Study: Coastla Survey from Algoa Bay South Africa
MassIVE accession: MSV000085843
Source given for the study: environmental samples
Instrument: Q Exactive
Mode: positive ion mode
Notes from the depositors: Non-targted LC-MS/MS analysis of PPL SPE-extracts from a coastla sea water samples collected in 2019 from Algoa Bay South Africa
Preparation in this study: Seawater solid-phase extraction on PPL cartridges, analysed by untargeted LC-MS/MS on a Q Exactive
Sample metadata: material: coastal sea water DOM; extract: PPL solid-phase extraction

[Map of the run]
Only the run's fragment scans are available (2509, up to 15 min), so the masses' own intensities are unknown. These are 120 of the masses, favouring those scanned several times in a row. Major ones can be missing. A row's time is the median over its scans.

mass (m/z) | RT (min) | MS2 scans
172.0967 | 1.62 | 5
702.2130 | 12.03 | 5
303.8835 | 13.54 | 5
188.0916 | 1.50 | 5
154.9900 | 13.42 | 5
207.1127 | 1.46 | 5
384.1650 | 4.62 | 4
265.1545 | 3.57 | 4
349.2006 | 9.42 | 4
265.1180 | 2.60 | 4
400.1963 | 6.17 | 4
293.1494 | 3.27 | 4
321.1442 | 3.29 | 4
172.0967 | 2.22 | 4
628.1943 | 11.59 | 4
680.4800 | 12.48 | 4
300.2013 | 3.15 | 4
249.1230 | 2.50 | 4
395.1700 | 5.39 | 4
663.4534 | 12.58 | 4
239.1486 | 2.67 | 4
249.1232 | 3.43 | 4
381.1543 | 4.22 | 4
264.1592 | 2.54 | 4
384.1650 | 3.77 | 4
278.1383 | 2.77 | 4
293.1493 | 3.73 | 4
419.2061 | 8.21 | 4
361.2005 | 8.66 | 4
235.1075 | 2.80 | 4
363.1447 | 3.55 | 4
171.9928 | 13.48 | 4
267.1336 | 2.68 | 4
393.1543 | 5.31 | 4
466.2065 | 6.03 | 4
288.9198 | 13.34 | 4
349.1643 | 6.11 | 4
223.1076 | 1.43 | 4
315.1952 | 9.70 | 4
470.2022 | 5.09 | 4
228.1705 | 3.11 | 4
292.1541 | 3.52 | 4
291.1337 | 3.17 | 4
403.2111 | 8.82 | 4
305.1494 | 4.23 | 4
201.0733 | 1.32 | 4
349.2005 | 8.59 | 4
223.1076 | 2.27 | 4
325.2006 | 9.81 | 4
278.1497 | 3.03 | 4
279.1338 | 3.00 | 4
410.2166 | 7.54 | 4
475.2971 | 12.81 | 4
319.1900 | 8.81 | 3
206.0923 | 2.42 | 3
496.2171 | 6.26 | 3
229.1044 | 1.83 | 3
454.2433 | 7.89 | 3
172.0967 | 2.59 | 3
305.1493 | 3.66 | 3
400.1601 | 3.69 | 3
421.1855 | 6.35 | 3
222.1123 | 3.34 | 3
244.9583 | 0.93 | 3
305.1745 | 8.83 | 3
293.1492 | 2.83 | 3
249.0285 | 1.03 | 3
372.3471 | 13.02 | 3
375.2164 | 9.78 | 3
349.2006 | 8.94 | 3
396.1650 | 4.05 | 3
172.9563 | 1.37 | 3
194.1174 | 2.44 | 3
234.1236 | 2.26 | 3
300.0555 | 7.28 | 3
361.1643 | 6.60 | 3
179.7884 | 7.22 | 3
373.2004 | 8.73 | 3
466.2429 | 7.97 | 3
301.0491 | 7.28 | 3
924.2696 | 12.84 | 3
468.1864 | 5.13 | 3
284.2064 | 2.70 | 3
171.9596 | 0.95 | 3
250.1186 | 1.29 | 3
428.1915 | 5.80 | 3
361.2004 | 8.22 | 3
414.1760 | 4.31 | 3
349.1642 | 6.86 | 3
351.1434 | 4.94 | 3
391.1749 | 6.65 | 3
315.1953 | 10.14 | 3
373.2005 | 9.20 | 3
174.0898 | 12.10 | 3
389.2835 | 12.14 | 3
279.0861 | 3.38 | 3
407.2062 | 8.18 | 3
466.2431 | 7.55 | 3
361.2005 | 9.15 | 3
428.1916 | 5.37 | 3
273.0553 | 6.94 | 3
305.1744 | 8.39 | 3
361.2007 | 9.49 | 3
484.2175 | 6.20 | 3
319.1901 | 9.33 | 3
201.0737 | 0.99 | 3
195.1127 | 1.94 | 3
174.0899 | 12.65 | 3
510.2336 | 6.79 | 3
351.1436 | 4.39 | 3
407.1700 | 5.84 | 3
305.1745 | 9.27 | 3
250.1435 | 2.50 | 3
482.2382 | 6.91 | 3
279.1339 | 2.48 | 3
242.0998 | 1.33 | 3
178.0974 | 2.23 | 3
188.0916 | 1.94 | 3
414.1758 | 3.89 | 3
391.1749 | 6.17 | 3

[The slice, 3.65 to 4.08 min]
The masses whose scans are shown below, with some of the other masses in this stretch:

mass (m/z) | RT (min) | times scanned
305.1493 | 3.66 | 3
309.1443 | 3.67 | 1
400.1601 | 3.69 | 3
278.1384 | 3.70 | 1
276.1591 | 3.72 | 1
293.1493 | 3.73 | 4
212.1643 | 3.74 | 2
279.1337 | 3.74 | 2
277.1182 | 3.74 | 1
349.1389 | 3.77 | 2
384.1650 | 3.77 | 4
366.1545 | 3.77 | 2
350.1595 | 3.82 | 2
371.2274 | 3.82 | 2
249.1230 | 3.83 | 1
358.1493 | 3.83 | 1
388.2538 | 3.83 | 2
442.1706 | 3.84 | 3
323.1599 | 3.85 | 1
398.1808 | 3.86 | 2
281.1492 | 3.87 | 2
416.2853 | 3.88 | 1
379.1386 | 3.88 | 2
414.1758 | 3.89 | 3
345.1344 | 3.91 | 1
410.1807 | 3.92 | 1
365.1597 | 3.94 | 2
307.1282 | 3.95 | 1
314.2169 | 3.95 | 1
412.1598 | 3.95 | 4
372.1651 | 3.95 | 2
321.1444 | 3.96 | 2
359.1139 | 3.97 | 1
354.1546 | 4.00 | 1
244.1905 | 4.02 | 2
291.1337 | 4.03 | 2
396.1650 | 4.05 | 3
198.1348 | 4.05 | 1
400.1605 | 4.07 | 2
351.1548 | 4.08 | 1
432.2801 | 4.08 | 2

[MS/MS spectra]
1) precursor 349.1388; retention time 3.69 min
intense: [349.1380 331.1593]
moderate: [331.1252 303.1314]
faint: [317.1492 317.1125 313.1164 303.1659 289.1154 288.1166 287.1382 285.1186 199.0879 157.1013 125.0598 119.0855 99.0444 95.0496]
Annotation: Precursor loses CH4O to 317.1125. Low-mass fragments fit 125.0598 C7H9O2+, 119.0855 C9H11+, 99.0444 C5H7O2+, 95.0496 C6H7O+.

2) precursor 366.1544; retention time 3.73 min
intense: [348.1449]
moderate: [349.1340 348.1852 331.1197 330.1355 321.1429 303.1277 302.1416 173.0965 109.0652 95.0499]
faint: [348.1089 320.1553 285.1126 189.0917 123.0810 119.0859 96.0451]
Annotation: Candidate ion formulas, none certain: C18H24NO7+, score 0.86. The first would be C18H23NO7 as [M+H]+. If C18H24NO7+: assigned ions: 348.1449 C18H22NO6+, 109.0652 C7H9O+, 95.0499 C6H7O+. Precursor loses H2O to 348.1449.

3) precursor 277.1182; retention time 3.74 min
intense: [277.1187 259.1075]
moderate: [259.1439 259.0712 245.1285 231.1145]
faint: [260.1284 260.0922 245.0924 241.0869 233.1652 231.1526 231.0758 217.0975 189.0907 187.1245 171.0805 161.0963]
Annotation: Peaks explained: 259.1075 C14H15N2O3+, 231.0758 C12H11N2O3+, 217.0975 C12H13N2O2+, 189.0907 C12H13O2+. Ion formula C14H17N2O4+; adduct and structure open.

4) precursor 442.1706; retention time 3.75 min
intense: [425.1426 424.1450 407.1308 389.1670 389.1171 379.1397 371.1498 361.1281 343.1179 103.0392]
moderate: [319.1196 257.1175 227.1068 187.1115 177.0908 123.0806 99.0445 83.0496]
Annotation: Peaks explained: 379.1397 C19H23O8+, 361.1281 C19H21O7+, 343.1179 C19H19O6+, 187.1115 C13H15O+, 103.0392 C4H7O3+, 99.0445 C5H7O2+. Ion formula probably C20H28NO10+.

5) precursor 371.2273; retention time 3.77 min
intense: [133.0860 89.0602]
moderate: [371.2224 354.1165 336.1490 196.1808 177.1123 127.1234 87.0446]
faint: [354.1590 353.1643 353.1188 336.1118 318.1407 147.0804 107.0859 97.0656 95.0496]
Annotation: Fragments: 177.1123 C8H17O4+, 107.0859 C8H11+, 97.0656 C6H9O+, 89.0602 C4H9O2+, 87.0446 C4H7O2+. Ion formula probably C16H35O9+.

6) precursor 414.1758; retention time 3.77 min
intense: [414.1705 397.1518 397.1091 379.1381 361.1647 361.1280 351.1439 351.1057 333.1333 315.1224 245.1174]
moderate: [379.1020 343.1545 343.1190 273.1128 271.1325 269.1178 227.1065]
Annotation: Unassigned.

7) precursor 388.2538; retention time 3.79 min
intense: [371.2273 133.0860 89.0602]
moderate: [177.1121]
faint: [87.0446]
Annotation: Peaks explained: 371.2273 C16H35O9+, 177.1121 C8H17O4+, 89.0602 C4H9O2+. C16H34O9, seen as [M+NH4]+; assigned to Octaethylene glycol, OCCOCCOCCOCCOCCOCCOCCOCCO. Likely class: Organooxygen compounds.
Chance of each structure for C16H34O9 [M+NH4]+: Octaethylene glycol, OCCOCCOCCOCCOCCOCCOCCOCCO (0.91); something else (0.09)

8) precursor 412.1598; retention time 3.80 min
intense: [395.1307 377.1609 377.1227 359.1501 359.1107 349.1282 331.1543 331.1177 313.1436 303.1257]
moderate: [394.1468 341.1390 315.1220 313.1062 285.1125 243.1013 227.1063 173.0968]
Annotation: Precursor loses H2O + NH3 to 377.1227.

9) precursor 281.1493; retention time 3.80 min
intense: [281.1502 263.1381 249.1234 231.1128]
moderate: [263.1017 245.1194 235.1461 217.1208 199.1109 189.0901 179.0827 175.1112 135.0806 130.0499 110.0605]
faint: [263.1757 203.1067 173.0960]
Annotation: Peaks explained: 249.1234 C13H17N2O3+, 231.1128 C13H15N2O2+, 130.0499 C5H8NO3+. Likely formula C14H20N2O4 ([M+H]+, ion C14H21N2O4+).

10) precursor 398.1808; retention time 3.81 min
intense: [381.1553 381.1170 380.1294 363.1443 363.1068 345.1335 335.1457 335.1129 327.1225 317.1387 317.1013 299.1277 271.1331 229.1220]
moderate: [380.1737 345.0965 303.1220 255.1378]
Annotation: Precursor loses NH3 to 381.1553, H2O + NH3 to 363.1443.

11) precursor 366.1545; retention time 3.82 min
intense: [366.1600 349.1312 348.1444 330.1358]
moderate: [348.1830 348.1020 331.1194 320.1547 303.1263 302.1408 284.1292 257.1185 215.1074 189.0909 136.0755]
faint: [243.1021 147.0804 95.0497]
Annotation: Precursor loses H2O to 348.1444. Low-mass fragments fit 136.0755 C8H10NO+.

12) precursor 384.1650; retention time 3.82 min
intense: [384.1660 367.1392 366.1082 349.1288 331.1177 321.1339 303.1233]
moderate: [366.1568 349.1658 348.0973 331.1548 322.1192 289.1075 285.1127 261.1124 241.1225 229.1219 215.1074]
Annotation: Assigned product ions: 367.1392 C18H23O8+, 349.1288 C18H21O7+, 331.1177 C18H19O6+, 321.1339 C17H21O6+, 303.1233 C17H19O5+, 285.1127 C17H17O4+. Likely formula C18H22O8 ([M+NH4]+, ion C18H26NO8+).

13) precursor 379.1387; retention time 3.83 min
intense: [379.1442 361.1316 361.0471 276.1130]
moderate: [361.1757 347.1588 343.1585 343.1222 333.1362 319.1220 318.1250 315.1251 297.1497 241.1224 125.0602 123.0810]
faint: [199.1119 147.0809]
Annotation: Low-mass fragments fit 125.0602 C7H9O2+.

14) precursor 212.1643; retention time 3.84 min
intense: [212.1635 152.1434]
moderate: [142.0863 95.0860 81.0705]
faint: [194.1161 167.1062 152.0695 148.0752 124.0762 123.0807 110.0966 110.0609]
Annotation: Fragments: 152.1434 C10H18N+, 142.0863 C7H12NO2+. Likely formula C12H21NO2 ([M+H]+, ion C12H22NO2+).

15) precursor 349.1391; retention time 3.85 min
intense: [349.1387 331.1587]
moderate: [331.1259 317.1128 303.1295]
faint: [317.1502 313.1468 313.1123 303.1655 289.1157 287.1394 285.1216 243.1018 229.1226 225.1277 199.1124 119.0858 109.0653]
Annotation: Ion formula C17H21N2O6+; adduct and structure open. This scan alone may not settle the call.

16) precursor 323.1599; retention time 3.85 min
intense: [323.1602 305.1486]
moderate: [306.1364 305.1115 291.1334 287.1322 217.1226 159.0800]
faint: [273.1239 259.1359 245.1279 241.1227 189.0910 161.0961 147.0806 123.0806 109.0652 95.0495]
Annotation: Assigned product ions: 291.1334 C15H19N2O4+, 217.1226 C14H17O2+. Likely formula C16H22N2O5 ([M+H]+, ion C16H23N2O5+).

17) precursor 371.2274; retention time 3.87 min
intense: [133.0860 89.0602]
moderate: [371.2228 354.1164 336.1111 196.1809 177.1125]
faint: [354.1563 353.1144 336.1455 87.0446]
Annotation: Elutes with scan 7, and together they fit one molecule, C16H34O9, as [M+NH4]+ there and [M+H]+ here. Fragments: 177.1125 C8H17O4+, 89.0602 C4H9O2+, 87.0446 C4H7O2+. Tentatively Octaethylene glycol, OCCOCCOCCOCCOCCOCCOCCOCCO (C16H34O9, [M+H]+).
Chance of each structure for C16H34O9 [M+H]+: Octaethylene glycol, OCCOCCOCCOCCOCCOCCOCCOCCO (0.63); something else (0.37)

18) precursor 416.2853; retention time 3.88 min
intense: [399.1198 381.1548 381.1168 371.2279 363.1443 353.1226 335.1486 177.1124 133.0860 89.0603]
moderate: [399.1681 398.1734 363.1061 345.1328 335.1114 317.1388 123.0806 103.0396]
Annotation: Assigned ions: 371.2279 C16H35O9+, 89.0603 C4H9O2+. Likely formula C18H38O9 ([M+NH4]+, ion C18H42NO9+). Likely class: Organooxygen compounds.

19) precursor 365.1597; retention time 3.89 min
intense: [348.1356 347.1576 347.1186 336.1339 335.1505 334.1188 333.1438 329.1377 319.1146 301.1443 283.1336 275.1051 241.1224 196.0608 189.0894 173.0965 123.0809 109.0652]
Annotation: Likely metal adduct ion.

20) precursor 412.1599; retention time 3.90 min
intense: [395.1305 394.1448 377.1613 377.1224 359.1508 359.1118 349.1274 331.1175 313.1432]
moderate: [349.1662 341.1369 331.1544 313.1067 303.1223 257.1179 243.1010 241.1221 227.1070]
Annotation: Precursor loses H2O + NH3 to 377.1224.

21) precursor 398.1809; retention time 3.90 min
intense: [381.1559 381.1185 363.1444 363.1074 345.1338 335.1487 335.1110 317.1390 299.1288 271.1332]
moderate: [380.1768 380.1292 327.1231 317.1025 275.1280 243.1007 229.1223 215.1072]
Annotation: Precursor loses NH3 to 381.1559, H2O + NH3 to 363.1444.

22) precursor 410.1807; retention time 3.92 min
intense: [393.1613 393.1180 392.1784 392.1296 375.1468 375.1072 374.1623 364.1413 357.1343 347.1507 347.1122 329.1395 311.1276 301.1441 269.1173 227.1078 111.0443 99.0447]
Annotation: Low-mass fragments fit 111.0443 C6H7O2+.

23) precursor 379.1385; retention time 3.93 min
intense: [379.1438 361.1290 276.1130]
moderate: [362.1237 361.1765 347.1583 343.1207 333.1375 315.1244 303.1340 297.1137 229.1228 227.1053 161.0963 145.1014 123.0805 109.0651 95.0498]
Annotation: Precursor loses H2O to 361.1290. Low-mass fragments fit 109.0651 C7H9O+.

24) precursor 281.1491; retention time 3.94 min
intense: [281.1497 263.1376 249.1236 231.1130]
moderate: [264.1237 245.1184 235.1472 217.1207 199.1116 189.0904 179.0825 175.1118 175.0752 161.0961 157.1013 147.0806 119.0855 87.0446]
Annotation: Fragment formulas: 249.1236 C13H17N2O3+, 231.1130 C13H15N2O2+, 87.0446 C4H7O2+. Ion formula probably C14H21N2O4+.

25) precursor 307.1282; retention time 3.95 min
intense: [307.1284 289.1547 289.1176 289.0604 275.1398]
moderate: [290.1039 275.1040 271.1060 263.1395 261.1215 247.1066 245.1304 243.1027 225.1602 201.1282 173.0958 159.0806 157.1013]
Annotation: Ion formula probably C15H19N2O5+. Another ion of the same compound would help confirm this.

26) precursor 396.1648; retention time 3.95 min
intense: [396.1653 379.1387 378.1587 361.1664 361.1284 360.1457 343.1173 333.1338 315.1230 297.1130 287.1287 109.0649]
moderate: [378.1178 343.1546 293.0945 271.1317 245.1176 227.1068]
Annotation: Fragments: 379.1387 C19H23O8+, 361.1284 C19H21O7+, 333.1338 C18H21O6+. Likely formula C19H22O8 ([M+NH4]+, ion C19H26NO8+).

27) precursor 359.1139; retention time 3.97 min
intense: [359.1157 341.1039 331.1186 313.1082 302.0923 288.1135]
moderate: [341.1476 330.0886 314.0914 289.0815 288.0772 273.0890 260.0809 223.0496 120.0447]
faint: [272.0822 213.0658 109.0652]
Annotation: Fragments: 313.1082 C19H13N4O+, 302.0923 C18H12N3O2+, 288.1135 C18H14N3O+. Likely formula C20H14N4O3 ([M+H]+, ion C20H15N4O3+).

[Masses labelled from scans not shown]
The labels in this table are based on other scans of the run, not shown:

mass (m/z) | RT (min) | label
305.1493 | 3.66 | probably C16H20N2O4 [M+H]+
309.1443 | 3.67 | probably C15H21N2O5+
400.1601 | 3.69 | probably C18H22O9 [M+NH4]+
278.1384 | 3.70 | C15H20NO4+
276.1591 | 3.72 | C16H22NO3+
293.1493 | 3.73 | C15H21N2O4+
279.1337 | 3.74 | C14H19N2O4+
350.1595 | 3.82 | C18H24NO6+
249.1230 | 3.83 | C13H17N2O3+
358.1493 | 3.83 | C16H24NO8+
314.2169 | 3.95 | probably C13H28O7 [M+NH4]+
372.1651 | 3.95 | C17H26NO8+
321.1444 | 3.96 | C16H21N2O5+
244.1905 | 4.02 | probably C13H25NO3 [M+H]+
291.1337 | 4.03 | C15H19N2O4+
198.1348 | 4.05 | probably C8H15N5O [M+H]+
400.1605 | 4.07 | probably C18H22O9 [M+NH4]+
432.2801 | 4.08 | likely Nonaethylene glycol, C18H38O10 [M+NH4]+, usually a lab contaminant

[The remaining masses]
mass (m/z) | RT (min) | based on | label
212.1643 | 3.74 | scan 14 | probably C12H21NO2 [M+H]+
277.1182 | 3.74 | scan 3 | C14H17N2O4+
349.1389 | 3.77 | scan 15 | probably C17H21N2O6+
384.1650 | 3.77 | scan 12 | probably C18H22O8 [M+NH4]+
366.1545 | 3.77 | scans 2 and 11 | unassigned
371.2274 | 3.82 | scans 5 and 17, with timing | probably [M+H]+ of the molecule that gives 388.2538 (Octaethylene glycol), usually a lab contaminant
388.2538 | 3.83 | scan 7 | Octaethylene glycol, C16H34O9 [M+NH4]+, usually a lab contaminant
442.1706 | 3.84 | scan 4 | tentatively C20H28NO10+
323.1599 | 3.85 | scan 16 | probably C16H22N2O5 [M+H]+
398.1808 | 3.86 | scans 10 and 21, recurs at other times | unassigned (perhaps background, or a peak's tail)
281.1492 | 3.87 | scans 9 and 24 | probably C14H20N2O4 [M+H]+
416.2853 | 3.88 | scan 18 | probably C18H38O9 [M+NH4]+, in a PEG-type series, so probably a contaminant
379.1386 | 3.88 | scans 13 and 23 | unassigned
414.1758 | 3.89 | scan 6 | unassigned
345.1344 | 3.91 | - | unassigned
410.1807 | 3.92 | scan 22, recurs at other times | unassigned (perhaps background, or a peak's tail)
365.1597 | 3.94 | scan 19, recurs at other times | probably a metal adduct ion (perhaps background, or a peak's tail)
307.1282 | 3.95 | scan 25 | tentatively C15H19N2O5+
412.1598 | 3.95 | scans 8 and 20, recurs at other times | unassigned (perhaps background, or a peak's tail)
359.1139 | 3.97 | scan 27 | probably C20H14N4O3 [M+H]+
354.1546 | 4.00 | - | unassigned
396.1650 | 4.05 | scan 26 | probably C19H22O8 [M+NH4]+
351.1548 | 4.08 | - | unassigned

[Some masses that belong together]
- At 3.83 min, 2 masses probably come from one molecule, Octaethylene glycol (C16H34O9), usually a lab contaminant: 388.2538 [M+NH4]+ and 371.2274 [M+H]+.